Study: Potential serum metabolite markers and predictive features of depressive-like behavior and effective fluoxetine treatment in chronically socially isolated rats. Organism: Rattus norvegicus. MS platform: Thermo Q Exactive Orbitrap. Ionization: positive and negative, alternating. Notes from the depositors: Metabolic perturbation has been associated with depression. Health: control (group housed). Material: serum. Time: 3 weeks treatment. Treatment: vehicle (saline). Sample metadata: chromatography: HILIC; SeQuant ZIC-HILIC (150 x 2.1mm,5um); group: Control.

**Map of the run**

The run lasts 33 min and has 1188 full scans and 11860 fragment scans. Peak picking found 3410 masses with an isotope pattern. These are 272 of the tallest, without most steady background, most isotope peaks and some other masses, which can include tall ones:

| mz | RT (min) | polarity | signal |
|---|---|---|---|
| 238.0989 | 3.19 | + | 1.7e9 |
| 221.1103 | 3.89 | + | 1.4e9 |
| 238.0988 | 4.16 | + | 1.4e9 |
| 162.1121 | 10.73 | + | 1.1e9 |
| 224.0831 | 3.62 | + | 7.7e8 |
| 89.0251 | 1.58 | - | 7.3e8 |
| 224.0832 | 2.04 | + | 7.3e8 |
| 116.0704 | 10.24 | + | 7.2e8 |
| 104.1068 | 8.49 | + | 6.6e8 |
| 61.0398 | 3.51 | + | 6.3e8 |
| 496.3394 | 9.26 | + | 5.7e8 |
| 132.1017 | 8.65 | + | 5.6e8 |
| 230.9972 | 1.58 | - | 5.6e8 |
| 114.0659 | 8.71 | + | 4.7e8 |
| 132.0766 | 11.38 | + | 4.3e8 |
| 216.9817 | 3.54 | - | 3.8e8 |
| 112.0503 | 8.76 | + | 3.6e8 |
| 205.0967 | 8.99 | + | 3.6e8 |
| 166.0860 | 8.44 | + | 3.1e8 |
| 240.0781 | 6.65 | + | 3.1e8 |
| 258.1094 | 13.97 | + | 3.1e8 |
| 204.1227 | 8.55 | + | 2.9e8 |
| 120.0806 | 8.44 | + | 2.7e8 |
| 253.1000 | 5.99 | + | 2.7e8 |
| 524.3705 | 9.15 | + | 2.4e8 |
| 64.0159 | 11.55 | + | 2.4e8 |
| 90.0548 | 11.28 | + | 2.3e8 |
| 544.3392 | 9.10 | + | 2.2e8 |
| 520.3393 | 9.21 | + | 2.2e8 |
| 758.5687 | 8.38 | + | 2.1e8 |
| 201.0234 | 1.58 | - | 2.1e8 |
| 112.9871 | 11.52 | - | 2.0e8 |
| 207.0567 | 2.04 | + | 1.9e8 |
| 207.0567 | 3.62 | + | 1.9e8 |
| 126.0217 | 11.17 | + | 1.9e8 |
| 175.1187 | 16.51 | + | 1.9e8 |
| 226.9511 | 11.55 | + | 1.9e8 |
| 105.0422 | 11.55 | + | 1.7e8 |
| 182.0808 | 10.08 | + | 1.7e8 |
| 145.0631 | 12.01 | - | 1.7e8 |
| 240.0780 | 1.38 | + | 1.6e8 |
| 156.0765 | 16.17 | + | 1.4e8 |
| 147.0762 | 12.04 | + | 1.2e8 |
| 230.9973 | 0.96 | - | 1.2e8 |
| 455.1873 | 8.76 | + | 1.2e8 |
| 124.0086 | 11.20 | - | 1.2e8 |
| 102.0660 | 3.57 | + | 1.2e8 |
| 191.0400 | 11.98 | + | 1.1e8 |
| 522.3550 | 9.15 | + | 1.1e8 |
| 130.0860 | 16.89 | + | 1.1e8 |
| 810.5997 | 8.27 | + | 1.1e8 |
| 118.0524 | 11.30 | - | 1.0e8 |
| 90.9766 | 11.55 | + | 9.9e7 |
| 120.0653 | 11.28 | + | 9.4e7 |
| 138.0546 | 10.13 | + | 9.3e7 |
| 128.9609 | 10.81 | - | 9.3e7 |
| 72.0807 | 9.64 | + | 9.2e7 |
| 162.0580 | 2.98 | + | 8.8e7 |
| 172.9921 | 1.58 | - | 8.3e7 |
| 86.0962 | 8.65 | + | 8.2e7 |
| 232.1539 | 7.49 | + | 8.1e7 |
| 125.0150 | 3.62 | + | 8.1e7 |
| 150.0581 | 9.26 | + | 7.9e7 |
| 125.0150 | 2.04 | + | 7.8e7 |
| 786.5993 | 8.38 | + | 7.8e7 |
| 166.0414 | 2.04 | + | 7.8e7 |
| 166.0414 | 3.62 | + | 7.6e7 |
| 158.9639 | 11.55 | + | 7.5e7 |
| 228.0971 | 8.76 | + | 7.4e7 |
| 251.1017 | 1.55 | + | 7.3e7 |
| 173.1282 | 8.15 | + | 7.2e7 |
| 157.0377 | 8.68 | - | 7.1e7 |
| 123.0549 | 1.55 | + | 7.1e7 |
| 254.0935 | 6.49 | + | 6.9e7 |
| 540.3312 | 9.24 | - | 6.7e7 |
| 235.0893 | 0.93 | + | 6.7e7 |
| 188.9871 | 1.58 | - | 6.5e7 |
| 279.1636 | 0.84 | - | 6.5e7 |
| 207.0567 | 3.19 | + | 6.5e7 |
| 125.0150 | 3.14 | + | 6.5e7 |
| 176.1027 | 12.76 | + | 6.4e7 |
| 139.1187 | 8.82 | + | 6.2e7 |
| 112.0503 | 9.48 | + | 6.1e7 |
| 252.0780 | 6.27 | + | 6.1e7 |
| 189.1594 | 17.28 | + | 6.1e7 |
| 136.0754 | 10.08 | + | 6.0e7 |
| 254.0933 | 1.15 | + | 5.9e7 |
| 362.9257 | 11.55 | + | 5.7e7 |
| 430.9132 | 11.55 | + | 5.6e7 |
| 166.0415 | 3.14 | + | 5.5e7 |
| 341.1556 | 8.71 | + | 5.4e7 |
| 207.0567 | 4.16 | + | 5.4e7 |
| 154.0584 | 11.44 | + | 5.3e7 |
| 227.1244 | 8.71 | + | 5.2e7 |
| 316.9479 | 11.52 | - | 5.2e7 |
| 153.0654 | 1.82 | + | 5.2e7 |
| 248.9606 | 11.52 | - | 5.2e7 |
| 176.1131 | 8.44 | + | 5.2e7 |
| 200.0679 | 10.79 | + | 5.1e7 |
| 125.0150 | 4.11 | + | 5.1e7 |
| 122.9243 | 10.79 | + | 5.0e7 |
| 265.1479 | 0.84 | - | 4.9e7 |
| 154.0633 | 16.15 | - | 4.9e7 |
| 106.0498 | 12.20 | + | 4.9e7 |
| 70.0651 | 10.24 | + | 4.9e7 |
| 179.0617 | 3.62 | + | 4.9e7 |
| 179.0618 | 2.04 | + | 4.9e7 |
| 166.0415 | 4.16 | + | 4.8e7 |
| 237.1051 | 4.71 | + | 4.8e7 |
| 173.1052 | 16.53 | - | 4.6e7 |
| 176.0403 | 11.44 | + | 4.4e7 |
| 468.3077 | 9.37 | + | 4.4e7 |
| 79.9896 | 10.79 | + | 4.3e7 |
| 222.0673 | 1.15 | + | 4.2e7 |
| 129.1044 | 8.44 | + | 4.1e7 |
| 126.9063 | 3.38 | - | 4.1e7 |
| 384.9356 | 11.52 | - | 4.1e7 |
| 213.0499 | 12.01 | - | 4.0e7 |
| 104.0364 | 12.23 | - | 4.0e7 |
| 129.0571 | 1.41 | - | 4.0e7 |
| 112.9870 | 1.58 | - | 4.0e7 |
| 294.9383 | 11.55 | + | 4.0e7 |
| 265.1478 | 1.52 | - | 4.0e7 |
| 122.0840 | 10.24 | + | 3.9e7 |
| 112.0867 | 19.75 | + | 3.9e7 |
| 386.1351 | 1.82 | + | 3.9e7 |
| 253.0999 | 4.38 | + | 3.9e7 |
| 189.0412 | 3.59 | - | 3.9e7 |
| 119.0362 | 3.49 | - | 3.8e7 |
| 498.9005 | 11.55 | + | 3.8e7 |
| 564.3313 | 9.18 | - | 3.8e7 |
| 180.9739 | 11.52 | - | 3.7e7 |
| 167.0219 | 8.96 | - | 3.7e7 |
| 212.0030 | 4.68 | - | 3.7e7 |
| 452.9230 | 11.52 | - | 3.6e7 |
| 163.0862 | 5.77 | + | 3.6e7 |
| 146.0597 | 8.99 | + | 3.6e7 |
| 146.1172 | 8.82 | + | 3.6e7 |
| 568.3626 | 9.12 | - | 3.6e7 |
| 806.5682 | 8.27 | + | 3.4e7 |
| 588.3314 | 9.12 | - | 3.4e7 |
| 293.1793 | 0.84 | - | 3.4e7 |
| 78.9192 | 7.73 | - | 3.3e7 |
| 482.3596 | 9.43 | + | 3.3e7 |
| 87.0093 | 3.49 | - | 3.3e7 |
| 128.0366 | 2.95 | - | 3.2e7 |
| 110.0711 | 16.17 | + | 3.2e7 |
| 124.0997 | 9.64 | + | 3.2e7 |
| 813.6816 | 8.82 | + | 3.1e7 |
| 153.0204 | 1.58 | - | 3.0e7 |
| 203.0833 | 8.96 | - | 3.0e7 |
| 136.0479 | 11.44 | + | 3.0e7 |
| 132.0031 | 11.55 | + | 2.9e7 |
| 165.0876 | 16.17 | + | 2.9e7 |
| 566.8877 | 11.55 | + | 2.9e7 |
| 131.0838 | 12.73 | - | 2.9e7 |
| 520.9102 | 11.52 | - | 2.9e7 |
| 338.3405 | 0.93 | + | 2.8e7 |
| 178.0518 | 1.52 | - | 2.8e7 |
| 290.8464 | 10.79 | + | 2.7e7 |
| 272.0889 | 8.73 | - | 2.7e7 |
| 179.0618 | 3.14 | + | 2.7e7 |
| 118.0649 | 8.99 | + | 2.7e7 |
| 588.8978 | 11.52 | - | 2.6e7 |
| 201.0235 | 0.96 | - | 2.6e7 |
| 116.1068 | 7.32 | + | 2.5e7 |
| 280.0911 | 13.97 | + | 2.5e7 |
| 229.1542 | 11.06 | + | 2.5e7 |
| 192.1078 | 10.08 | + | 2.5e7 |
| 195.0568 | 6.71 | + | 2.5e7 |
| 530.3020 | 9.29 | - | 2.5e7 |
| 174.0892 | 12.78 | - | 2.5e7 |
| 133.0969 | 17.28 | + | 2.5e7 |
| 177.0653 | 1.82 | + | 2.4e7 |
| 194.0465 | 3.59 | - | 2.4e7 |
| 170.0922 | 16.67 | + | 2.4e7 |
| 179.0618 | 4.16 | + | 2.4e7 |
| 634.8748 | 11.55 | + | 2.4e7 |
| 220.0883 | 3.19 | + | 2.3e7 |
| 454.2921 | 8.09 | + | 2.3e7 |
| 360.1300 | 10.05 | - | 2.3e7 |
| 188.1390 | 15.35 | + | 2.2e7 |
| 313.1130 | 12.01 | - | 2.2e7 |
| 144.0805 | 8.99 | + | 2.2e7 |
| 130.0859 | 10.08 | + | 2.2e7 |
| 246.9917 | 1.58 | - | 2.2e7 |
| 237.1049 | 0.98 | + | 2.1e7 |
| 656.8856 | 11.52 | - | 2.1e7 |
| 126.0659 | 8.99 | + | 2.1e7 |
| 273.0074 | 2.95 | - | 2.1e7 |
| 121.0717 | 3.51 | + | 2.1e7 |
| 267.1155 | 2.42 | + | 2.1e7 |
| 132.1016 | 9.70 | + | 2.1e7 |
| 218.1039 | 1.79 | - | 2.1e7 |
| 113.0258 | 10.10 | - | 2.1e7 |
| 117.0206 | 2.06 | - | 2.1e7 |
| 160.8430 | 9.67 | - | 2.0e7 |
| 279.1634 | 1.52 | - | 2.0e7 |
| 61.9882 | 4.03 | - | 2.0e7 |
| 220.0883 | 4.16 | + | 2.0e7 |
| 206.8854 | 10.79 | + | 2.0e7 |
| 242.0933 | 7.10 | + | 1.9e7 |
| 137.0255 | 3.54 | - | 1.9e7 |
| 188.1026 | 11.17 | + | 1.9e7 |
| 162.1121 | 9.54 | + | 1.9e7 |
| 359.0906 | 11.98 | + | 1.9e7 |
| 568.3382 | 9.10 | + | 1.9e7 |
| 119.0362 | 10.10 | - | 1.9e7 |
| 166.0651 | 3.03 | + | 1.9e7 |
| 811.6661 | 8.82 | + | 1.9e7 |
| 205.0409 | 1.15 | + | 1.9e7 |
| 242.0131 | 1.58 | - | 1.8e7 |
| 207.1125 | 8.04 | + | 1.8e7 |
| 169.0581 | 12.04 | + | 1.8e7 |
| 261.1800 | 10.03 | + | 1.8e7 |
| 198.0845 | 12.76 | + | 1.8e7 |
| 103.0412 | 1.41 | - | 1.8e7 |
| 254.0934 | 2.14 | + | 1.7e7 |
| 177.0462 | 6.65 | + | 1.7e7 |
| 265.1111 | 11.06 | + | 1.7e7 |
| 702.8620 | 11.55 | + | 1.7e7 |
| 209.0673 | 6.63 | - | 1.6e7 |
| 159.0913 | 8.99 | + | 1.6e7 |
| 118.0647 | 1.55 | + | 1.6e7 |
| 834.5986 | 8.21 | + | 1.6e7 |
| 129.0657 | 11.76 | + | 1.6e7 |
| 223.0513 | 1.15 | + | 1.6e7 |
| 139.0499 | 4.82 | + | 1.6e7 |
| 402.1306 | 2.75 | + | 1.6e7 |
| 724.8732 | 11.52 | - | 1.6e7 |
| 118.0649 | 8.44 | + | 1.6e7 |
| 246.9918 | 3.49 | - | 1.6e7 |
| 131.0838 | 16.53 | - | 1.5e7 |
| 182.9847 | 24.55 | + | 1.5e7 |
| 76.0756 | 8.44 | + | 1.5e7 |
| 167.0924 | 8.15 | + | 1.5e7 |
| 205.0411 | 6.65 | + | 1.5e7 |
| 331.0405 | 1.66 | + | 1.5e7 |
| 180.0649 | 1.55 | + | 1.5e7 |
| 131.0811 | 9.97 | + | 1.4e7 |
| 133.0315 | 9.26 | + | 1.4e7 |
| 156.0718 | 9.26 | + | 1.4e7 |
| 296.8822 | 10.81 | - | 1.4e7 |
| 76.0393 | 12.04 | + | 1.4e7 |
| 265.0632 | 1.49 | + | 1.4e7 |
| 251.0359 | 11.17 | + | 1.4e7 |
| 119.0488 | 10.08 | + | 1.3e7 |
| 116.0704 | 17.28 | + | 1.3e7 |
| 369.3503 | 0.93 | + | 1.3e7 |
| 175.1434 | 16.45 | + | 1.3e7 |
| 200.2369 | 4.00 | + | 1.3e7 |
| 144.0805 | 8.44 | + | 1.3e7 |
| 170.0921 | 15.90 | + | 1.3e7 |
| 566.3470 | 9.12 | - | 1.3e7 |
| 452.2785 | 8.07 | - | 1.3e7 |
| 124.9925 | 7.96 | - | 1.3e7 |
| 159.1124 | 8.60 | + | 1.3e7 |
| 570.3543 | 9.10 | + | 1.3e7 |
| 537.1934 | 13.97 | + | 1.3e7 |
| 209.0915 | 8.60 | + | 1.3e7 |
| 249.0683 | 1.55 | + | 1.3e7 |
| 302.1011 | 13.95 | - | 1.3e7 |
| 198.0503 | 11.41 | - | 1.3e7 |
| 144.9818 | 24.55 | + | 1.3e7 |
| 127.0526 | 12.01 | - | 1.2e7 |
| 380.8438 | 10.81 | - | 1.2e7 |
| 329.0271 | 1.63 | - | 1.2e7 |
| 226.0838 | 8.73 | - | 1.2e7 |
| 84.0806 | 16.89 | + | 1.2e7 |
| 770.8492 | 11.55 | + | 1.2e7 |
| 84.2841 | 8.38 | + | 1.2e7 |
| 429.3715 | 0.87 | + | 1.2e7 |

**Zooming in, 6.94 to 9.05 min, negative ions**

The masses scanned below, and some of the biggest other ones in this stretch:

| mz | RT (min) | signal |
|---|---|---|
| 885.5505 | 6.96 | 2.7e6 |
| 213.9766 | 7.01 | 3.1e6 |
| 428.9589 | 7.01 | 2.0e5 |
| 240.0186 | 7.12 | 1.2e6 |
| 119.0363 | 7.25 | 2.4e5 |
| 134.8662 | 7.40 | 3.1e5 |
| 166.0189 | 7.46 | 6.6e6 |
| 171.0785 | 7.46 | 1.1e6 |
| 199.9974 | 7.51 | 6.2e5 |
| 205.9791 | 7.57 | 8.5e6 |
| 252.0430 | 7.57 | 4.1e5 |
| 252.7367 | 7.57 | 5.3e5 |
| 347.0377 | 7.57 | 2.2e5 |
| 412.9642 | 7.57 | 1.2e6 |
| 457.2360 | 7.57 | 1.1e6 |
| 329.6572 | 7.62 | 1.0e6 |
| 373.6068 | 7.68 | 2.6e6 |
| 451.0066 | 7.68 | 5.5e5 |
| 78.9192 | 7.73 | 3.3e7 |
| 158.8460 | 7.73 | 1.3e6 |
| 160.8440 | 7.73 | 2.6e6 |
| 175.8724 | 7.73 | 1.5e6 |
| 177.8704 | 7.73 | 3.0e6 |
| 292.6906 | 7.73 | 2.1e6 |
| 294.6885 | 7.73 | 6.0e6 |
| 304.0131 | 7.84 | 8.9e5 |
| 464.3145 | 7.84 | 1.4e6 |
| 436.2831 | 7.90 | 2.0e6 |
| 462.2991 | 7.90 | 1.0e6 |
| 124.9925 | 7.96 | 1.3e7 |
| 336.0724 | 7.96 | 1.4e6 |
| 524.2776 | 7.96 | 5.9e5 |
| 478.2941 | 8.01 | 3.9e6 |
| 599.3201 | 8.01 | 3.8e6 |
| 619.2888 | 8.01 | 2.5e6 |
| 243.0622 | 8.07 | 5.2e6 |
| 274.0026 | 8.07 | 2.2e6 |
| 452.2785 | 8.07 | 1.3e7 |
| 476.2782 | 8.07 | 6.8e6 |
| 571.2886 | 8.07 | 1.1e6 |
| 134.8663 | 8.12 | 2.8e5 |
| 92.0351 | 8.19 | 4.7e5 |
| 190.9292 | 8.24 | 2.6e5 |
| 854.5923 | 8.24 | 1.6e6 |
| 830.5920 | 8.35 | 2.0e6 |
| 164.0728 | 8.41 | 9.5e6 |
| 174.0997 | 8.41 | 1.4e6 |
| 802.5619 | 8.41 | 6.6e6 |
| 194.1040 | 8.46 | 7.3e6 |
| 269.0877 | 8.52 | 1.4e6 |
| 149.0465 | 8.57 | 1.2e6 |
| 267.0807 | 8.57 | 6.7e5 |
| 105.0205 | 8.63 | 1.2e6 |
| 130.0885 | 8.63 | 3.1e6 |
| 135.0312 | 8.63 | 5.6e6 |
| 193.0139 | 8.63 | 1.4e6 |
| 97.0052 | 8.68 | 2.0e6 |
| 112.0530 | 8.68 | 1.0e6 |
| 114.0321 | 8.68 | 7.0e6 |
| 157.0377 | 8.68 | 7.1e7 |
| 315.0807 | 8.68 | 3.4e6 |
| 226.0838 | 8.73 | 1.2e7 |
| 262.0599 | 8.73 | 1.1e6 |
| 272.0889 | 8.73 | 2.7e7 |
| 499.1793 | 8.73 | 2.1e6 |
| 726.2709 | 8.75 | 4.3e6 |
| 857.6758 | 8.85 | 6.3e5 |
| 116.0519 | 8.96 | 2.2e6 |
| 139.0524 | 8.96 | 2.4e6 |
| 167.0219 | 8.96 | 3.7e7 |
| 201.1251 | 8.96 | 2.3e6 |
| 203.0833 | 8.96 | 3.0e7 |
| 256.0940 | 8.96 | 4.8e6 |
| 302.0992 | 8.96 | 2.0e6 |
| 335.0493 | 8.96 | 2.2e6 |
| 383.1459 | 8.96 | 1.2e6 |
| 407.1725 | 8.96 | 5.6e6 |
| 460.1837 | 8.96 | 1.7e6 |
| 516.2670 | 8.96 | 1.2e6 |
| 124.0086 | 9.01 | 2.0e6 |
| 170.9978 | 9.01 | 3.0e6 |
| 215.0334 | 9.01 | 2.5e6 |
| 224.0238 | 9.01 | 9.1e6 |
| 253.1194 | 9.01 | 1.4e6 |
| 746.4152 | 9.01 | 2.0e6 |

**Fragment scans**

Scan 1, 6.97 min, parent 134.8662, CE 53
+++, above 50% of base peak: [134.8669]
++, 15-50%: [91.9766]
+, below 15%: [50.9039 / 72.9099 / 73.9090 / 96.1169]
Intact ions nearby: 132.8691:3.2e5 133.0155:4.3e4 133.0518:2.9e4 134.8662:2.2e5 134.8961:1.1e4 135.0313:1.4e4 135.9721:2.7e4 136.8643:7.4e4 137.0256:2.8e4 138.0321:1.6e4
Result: Reads as inorganic or metal-containing ion. Estimated probability 0.65.

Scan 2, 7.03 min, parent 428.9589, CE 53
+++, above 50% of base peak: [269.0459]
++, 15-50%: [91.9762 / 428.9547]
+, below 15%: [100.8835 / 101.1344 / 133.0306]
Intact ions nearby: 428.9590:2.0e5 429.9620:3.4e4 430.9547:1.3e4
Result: Ion formula probably C15H9O11S2-. Some main peaks are unassigned, so the spectrum may be mixed.

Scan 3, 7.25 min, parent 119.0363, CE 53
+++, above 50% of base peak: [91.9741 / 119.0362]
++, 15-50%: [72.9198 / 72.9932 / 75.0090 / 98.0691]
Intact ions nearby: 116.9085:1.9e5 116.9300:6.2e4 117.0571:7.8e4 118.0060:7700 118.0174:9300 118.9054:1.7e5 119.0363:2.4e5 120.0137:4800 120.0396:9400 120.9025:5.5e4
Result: Ion formula probably C5H3N4-. Some main peaks are unassigned, so the spectrum may be mixed.

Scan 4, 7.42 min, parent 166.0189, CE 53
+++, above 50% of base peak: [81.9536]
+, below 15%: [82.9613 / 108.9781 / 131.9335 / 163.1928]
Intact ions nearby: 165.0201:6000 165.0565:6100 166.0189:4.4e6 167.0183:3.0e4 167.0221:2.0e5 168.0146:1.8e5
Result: Reads as inorganic or metal-containing ion. Estimated probability 0.80.

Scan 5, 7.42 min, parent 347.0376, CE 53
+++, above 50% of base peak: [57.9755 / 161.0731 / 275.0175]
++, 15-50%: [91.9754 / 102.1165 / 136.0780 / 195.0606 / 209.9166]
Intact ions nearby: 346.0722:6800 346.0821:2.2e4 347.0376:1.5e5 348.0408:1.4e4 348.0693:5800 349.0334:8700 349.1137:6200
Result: Tentative formulas, best first: C12H15N2O6S2- 0.21. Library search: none.

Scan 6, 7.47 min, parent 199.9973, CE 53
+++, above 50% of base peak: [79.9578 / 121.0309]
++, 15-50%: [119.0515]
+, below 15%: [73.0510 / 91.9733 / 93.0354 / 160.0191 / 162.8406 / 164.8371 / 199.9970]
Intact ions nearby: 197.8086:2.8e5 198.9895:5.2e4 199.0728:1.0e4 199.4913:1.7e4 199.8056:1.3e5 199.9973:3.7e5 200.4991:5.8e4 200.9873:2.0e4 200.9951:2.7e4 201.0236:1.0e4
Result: Reads as multiply charged ion. This ion alone may not settle the call. Estimated probability 0.90.

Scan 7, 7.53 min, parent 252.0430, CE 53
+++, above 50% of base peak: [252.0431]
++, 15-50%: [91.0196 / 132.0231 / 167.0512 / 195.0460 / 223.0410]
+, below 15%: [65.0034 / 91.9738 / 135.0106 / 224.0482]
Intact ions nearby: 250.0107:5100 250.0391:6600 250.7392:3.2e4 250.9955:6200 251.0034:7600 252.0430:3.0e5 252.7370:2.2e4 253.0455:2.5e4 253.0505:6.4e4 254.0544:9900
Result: Neutral losses: CO to 224.0482. Tentative formulas, best first: C12H11ClNO3- 0.33. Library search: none.

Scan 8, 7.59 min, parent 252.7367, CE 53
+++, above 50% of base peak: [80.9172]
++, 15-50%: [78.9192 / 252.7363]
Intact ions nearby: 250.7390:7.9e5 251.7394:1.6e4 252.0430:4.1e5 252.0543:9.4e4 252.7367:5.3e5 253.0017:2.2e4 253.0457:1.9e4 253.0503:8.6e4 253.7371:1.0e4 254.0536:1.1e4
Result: Reads as inorganic or metal-containing ion. Estimated probability 0.65.

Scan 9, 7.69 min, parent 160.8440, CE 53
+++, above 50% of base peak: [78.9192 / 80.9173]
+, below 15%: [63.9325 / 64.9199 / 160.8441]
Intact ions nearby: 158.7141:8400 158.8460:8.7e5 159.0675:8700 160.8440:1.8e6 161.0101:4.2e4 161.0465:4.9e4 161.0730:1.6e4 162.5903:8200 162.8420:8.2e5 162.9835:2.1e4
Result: Reads as inorganic or metal-containing ion. Estimated probability 0.65.

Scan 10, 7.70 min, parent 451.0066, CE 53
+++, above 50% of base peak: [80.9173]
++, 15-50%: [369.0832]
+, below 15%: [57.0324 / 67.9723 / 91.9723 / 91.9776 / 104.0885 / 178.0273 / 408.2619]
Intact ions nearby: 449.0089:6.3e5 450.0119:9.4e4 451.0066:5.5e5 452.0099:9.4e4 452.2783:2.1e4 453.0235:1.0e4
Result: Reads as inorganic or metal-containing ion. Estimated probability 0.80.

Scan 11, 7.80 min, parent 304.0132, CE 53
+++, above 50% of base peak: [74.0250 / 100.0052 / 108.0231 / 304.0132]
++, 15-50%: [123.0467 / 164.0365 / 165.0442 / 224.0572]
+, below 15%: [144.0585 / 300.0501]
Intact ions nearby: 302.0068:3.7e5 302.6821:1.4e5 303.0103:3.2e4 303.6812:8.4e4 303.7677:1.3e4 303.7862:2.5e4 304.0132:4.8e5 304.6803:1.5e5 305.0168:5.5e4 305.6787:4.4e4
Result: Neutral losses: SO3 to 224.0572. No formula scored well. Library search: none.

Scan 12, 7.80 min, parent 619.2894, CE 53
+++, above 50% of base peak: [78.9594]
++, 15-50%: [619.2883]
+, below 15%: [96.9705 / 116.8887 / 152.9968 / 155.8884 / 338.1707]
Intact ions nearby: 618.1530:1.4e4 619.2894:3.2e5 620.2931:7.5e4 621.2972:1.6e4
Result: Tentatively the lipid LPI 20:4 (C29H49O12P, [M-H]-). Estimated probability 0.56.
Annotated peaks:
619.2883: C29H48O12P- (precursor)
152.9968: C3H6O5P-
96.9705: H2O4P-
78.9594: O3P-

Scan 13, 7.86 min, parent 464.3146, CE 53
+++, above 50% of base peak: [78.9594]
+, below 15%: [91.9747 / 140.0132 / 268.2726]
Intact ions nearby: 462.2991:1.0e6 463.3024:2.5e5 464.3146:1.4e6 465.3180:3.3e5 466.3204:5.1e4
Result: Likely formula C23H48NO6P ([M-H]-, ion C23H47NO6P-). Estimated probability 0.97.
Annotated peaks:
140.0132: C2H7NO4P-
78.9594: O3P-

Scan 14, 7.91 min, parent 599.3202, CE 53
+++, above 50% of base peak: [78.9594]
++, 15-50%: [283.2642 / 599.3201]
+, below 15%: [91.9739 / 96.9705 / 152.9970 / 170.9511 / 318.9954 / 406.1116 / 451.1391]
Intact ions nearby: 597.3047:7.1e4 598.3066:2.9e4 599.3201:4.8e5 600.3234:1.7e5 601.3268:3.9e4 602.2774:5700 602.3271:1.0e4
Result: Tentatively the lipid LPI 18:0 (C27H53O12P, [M-H]-). Estimated probability 0.54.
Annotated peaks:
599.3201: C27H52O12P- (precursor)
283.2642: C18H35O2-
152.9970: C3H6O5P-
96.9705: H2O4P-
78.9594: O3P-

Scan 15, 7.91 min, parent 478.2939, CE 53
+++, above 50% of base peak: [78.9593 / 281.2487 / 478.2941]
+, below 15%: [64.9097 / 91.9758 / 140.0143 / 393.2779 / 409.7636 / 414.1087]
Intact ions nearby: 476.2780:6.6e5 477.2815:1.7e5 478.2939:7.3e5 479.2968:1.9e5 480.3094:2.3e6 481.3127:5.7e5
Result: Likely formula C23H46NO7P ([M-H]-, ion C23H45NO7P-). Estimated probability 0.96. Likely class: Glycerophospholipids.
Annotated peaks:
478.2941: C23H45NO7P- (precursor)
393.2779: C20H42O5P- (loss of C3H3NO2)
281.2487: C18H33O2- (loss of C5H12NO5P)
78.9593: O3P-

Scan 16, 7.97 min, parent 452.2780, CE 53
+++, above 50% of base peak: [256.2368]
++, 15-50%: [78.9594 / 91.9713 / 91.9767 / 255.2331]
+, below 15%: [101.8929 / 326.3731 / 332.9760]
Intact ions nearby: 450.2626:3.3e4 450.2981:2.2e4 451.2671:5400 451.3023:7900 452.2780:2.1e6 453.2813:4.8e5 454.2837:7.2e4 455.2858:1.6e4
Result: The ion is C21H43NO7P-. This scan alone may not settle the call.

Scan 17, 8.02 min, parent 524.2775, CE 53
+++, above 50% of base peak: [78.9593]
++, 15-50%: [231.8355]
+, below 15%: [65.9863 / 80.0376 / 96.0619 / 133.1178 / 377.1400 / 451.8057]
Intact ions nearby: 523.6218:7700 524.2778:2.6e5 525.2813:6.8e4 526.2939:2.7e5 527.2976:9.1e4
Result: Tentative formulas, best first: C27H43NO7P- 0.36. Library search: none.

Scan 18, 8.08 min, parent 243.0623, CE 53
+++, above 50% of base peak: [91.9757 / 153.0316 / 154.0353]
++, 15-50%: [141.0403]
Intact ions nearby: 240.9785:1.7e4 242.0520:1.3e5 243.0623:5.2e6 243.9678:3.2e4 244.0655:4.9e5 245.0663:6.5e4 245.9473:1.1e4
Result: [M-H]- of C9H12N2O6, probably Pseudouridine, O=c1[nH]cc(C2OC(CO)C(O)C2O)c(=O)[nH]1. This scan alone may not settle the call. Estimated probability 0.86.
Annotated peaks:
154.0353: C3H8NO6- (loss of C6H3N)
153.0316: C6H5N2O3- (loss of C3H6O3)
Candidates for C9H12N2O6 [M-H]-, with the chance of each:
Pseudouridine, O=c1[nH]cc(C2OC(CO)C(O)C2O)c(=O)[nH]1: 86%
none of these: 14%

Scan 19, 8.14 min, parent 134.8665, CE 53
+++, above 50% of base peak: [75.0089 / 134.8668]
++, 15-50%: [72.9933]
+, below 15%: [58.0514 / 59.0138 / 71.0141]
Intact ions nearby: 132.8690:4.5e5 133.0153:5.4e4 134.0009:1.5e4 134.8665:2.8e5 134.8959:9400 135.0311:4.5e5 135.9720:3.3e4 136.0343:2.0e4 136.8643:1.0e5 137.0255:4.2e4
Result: No formula scored well. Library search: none. The spectrum may be mixed.

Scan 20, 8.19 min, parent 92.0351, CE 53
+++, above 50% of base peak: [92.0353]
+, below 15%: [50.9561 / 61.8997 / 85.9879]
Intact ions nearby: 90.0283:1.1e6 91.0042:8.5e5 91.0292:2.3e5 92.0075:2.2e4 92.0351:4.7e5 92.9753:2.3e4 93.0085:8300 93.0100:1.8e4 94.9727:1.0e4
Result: Ion formula probably C2H6NO3-.

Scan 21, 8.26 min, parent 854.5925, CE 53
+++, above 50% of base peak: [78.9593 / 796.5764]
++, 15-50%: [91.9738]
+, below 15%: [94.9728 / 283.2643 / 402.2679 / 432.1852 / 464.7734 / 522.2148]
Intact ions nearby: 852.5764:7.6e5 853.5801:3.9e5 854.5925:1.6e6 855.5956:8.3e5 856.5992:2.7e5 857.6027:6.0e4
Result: Ion formula probably C47H85NO10P-. This scan alone may not settle the call.

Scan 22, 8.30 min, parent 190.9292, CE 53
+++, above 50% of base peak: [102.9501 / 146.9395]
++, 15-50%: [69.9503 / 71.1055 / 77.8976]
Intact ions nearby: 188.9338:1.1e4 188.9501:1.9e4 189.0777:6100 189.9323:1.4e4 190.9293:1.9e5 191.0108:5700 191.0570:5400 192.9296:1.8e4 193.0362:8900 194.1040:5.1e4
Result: Reads as inorganic or metal-containing ion. Estimated probability 0.65.

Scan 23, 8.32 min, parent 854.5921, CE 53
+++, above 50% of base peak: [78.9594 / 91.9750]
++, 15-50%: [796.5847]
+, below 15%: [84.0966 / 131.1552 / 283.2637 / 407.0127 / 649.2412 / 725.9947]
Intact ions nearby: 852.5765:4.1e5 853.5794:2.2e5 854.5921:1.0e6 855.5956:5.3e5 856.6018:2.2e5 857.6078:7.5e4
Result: Ion formula probably C47H85NO10P-. This scan alone may not settle the call. Estimated probability 0.73.
Annotated peaks:
78.9594: O3P-

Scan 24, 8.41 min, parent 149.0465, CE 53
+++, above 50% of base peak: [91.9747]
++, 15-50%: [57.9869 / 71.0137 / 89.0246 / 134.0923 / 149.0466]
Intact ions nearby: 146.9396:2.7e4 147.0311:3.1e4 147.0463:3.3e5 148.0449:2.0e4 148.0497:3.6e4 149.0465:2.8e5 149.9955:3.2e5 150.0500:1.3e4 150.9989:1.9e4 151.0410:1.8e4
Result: No formula scored well. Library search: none.

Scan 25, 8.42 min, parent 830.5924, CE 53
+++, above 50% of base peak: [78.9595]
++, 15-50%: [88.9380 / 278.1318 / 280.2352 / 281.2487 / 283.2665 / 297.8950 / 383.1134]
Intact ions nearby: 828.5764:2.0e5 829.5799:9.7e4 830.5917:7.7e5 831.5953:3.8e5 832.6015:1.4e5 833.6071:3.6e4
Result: Likely formula C44H84NO8P ([M+HCOO]-, ion C45H85NO10P-). Estimated probability 0.91. Likely class: Glycerophospholipids. This scan alone may not settle the call.
Annotated peaks:
281.2487: C18H33O2-
78.9595: O3P-

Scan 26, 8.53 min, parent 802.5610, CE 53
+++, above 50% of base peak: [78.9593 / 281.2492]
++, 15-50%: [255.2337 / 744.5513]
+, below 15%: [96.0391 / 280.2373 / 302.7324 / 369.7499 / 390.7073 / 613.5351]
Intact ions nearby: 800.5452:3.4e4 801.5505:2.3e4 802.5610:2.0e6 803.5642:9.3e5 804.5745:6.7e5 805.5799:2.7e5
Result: Likely formula C42H80NO8P ([M+HCOO]-, ion C43H81NO10P-). Estimated probability 0.82. Likely class: Glycerophospholipids. This scan alone may not settle the call.
Annotated peaks:
613.5351: C37H74O4P- (loss of C6H7NO6)
281.2492: C18H33O2-
255.2337: C16H31O2-
78.9593: O3P-

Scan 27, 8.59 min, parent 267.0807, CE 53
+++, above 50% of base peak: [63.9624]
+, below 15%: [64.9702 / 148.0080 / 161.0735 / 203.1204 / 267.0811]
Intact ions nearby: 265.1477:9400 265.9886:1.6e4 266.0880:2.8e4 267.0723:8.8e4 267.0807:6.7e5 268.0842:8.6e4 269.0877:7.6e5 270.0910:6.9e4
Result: Ion formula probably C12H15N2O3S-. Estimated probability 0.74.
Annotated peaks:
267.0811: C12H15N2O3S- (precursor)
203.1204: C12H15N2O- (loss of O2S)
64.9702: HO2S-

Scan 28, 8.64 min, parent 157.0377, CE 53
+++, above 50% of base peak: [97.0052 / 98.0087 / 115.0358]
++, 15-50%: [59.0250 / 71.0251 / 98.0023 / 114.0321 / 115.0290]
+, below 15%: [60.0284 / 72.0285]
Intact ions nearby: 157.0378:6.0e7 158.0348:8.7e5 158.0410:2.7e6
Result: Likely formula C4H6N4O3 ([M-H]-, ion C4H5N4O3-).

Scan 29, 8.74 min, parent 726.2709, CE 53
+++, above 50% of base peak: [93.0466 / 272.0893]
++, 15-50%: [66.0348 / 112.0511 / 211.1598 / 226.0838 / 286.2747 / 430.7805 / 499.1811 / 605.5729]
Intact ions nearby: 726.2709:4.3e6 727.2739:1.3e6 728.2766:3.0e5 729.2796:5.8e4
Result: No formula scored well. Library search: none.

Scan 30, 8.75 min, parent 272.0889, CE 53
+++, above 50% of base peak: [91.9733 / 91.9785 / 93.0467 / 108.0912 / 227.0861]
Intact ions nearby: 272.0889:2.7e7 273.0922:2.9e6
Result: Ion formula probably C10H14N3O6-. This scan alone may not settle the call. Some main peaks are unassigned, so the spectrum may be mixed.

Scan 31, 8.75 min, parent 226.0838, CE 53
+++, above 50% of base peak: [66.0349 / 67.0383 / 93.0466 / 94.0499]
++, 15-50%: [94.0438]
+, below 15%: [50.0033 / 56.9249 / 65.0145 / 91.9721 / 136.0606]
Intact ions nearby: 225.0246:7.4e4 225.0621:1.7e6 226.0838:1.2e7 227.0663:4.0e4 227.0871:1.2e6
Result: Comes out with scan 30, and the two masses fit one molecule, C9H13N3O4, as [M+HCOO]- there and [M-H]- here. That would make the ion C9H12N3O4-.
Annotated peaks:
93.0466: C5H5N2- (loss of C4H7NO4)
66.0349: C4H4N- (loss of C5H8N2O4)
65.0145: C3HN2- (loss of C6H11NO4)
50.0033: C3N- (loss of C6H12N2O4)

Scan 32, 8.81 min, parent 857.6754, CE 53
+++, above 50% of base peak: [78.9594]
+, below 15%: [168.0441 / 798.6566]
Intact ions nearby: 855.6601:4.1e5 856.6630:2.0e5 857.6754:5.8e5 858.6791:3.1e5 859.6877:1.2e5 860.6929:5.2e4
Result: Tentatively the lipid SM 42:2;O2 (C47H93N2O6P, [M+HCOO]-). Estimated probability 0.56.
Annotated peaks:
78.9594: O3P-

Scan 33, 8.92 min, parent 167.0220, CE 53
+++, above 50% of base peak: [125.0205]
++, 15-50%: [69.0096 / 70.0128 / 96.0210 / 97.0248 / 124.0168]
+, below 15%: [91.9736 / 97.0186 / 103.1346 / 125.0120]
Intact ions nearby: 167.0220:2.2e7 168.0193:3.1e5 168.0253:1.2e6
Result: Ion formula probably C5H3N4O3-. Some main peaks are unassigned, so the spectrum may be mixed.

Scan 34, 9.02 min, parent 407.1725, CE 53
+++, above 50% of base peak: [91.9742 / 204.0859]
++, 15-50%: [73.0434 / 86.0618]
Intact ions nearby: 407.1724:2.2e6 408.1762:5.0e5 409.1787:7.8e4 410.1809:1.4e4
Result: Ion formula probably C22H23N4O4-. This scan alone may not settle the call. Some main peaks are unassigned, so the spectrum may be mixed.

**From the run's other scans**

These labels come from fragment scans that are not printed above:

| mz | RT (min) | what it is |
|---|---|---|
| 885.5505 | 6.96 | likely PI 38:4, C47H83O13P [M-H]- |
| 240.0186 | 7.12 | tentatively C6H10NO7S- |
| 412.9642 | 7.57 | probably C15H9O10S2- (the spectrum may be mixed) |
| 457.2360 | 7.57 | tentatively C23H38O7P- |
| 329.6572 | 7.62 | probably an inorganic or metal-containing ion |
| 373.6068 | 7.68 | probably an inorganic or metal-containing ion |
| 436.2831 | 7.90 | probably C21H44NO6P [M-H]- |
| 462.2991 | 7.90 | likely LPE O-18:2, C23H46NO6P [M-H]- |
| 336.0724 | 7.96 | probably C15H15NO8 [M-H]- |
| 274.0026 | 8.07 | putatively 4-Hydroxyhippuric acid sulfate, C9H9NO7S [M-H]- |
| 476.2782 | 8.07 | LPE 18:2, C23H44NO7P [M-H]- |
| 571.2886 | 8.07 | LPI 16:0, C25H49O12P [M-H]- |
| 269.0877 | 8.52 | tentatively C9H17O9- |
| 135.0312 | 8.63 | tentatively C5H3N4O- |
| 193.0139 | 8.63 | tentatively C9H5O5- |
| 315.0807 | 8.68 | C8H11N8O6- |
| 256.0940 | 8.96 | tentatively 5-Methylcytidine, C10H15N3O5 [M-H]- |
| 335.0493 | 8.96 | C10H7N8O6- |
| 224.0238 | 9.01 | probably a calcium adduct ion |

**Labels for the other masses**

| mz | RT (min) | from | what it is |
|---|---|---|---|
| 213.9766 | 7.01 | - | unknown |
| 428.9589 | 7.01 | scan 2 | tentatively C15H9O11S2- (the spectrum may be mixed) |
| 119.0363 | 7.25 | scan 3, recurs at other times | tentatively C5H3N4- (the spectrum may be mixed) (perhaps background, or a peak's tail) |
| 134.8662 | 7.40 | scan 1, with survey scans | probably an isotope peak of 132.8691 |
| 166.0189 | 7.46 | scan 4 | probably an inorganic or metal-containing ion |
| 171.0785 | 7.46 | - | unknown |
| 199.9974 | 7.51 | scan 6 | probably a multiply charged ion |
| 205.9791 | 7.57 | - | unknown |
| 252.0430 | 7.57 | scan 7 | unknown |
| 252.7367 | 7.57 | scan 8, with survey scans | probably an isotope peak of 250.7389 |
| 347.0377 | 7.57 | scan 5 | unknown |
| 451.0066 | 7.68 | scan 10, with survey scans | probably an isotope peak of 449.0088 |
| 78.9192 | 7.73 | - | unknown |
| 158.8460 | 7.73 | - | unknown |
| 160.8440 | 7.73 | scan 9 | probably an inorganic or metal-containing ion |
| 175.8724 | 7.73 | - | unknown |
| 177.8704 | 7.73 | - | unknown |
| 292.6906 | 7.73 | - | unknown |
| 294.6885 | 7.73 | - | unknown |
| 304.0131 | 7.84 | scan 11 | unknown |
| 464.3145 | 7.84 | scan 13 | probably C23H48NO6P [M-H]- |
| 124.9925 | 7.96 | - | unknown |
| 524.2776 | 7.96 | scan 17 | unknown |
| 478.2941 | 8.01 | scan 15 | probably C23H46NO7P [M-H]- |
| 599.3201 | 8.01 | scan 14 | tentatively LPI 18:0, C27H53O12P [M-H]- |
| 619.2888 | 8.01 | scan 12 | tentatively LPI 20:4, C29H49O12P [M-H]- |
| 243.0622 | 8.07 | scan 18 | likely Pseudouridine, C9H12N2O6 [M-H]- |
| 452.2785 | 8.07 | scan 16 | probably C21H43NO7P- |
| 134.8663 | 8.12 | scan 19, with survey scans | probably an isotope peak of 132.8690 |
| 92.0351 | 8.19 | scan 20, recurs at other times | tentatively C2H6NO3- (perhaps background, or a peak's tail) |
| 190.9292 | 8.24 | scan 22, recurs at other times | probably an inorganic or metal-containing ion (perhaps background, or a peak's tail) |
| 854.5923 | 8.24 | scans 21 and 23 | tentatively C47H85NO10P- |
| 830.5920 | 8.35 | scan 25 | probably C44H84NO8P [M+HCOO]- |
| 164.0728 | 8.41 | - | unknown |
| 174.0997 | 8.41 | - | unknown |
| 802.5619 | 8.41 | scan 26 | probably C42H80NO8P [M+HCOO]- |
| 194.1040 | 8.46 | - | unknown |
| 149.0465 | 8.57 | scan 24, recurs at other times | unknown (perhaps background, or a peak's tail) |
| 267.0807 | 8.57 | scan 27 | tentatively C12H15N2O3S- |
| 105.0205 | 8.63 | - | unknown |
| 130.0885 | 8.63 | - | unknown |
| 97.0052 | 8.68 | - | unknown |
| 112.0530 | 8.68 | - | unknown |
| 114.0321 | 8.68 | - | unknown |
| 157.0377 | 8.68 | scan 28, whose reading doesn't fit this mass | unknown |
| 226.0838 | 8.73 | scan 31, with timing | probably [M-H]- of the molecule that gives 272.0889 (tentatively C9H13N3O4) |
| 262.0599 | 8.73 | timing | probably [M+Cl]- of the molecule that gives 272.0889 (tentatively C9H13N3O4) |
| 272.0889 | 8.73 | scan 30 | tentatively C10H14N3O6- (the spectrum may be mixed), which with 226.0838 and 262.0599 fits [M+HCOO]- of C9H13N3O4 |
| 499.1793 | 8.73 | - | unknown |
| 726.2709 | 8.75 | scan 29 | unknown |
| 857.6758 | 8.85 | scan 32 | tentatively SM 42:2;O2, C47H93N2O6P [M+HCOO]- |
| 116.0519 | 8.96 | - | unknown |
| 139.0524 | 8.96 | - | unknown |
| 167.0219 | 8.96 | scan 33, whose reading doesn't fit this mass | unknown |
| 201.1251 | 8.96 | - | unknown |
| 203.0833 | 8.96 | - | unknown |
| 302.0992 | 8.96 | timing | probably [M+HCOO]- of the molecule that gives 256.0940 (tentatively 5-Methylcytidine) |
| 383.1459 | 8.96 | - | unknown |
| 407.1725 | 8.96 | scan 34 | tentatively C22H23N4O4- (the spectrum may be mixed) |
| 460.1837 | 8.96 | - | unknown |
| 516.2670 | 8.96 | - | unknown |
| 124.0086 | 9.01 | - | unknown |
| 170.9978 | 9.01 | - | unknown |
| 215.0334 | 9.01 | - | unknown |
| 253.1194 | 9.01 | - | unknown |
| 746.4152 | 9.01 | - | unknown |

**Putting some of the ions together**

- At 8.73 min, 3 masses probably come from one molecule, C9H13N3O4: 272.0889 [M+HCOO]-, 226.0838 [M-H]- and 262.0599 [M+Cl]-.
- At 8.96 min, 2 masses probably come from one molecule, tentatively 5-Methylcytidine (C10H15N3O5): 256.0940 [M-H]- and 302.0992 [M+HCOO]-.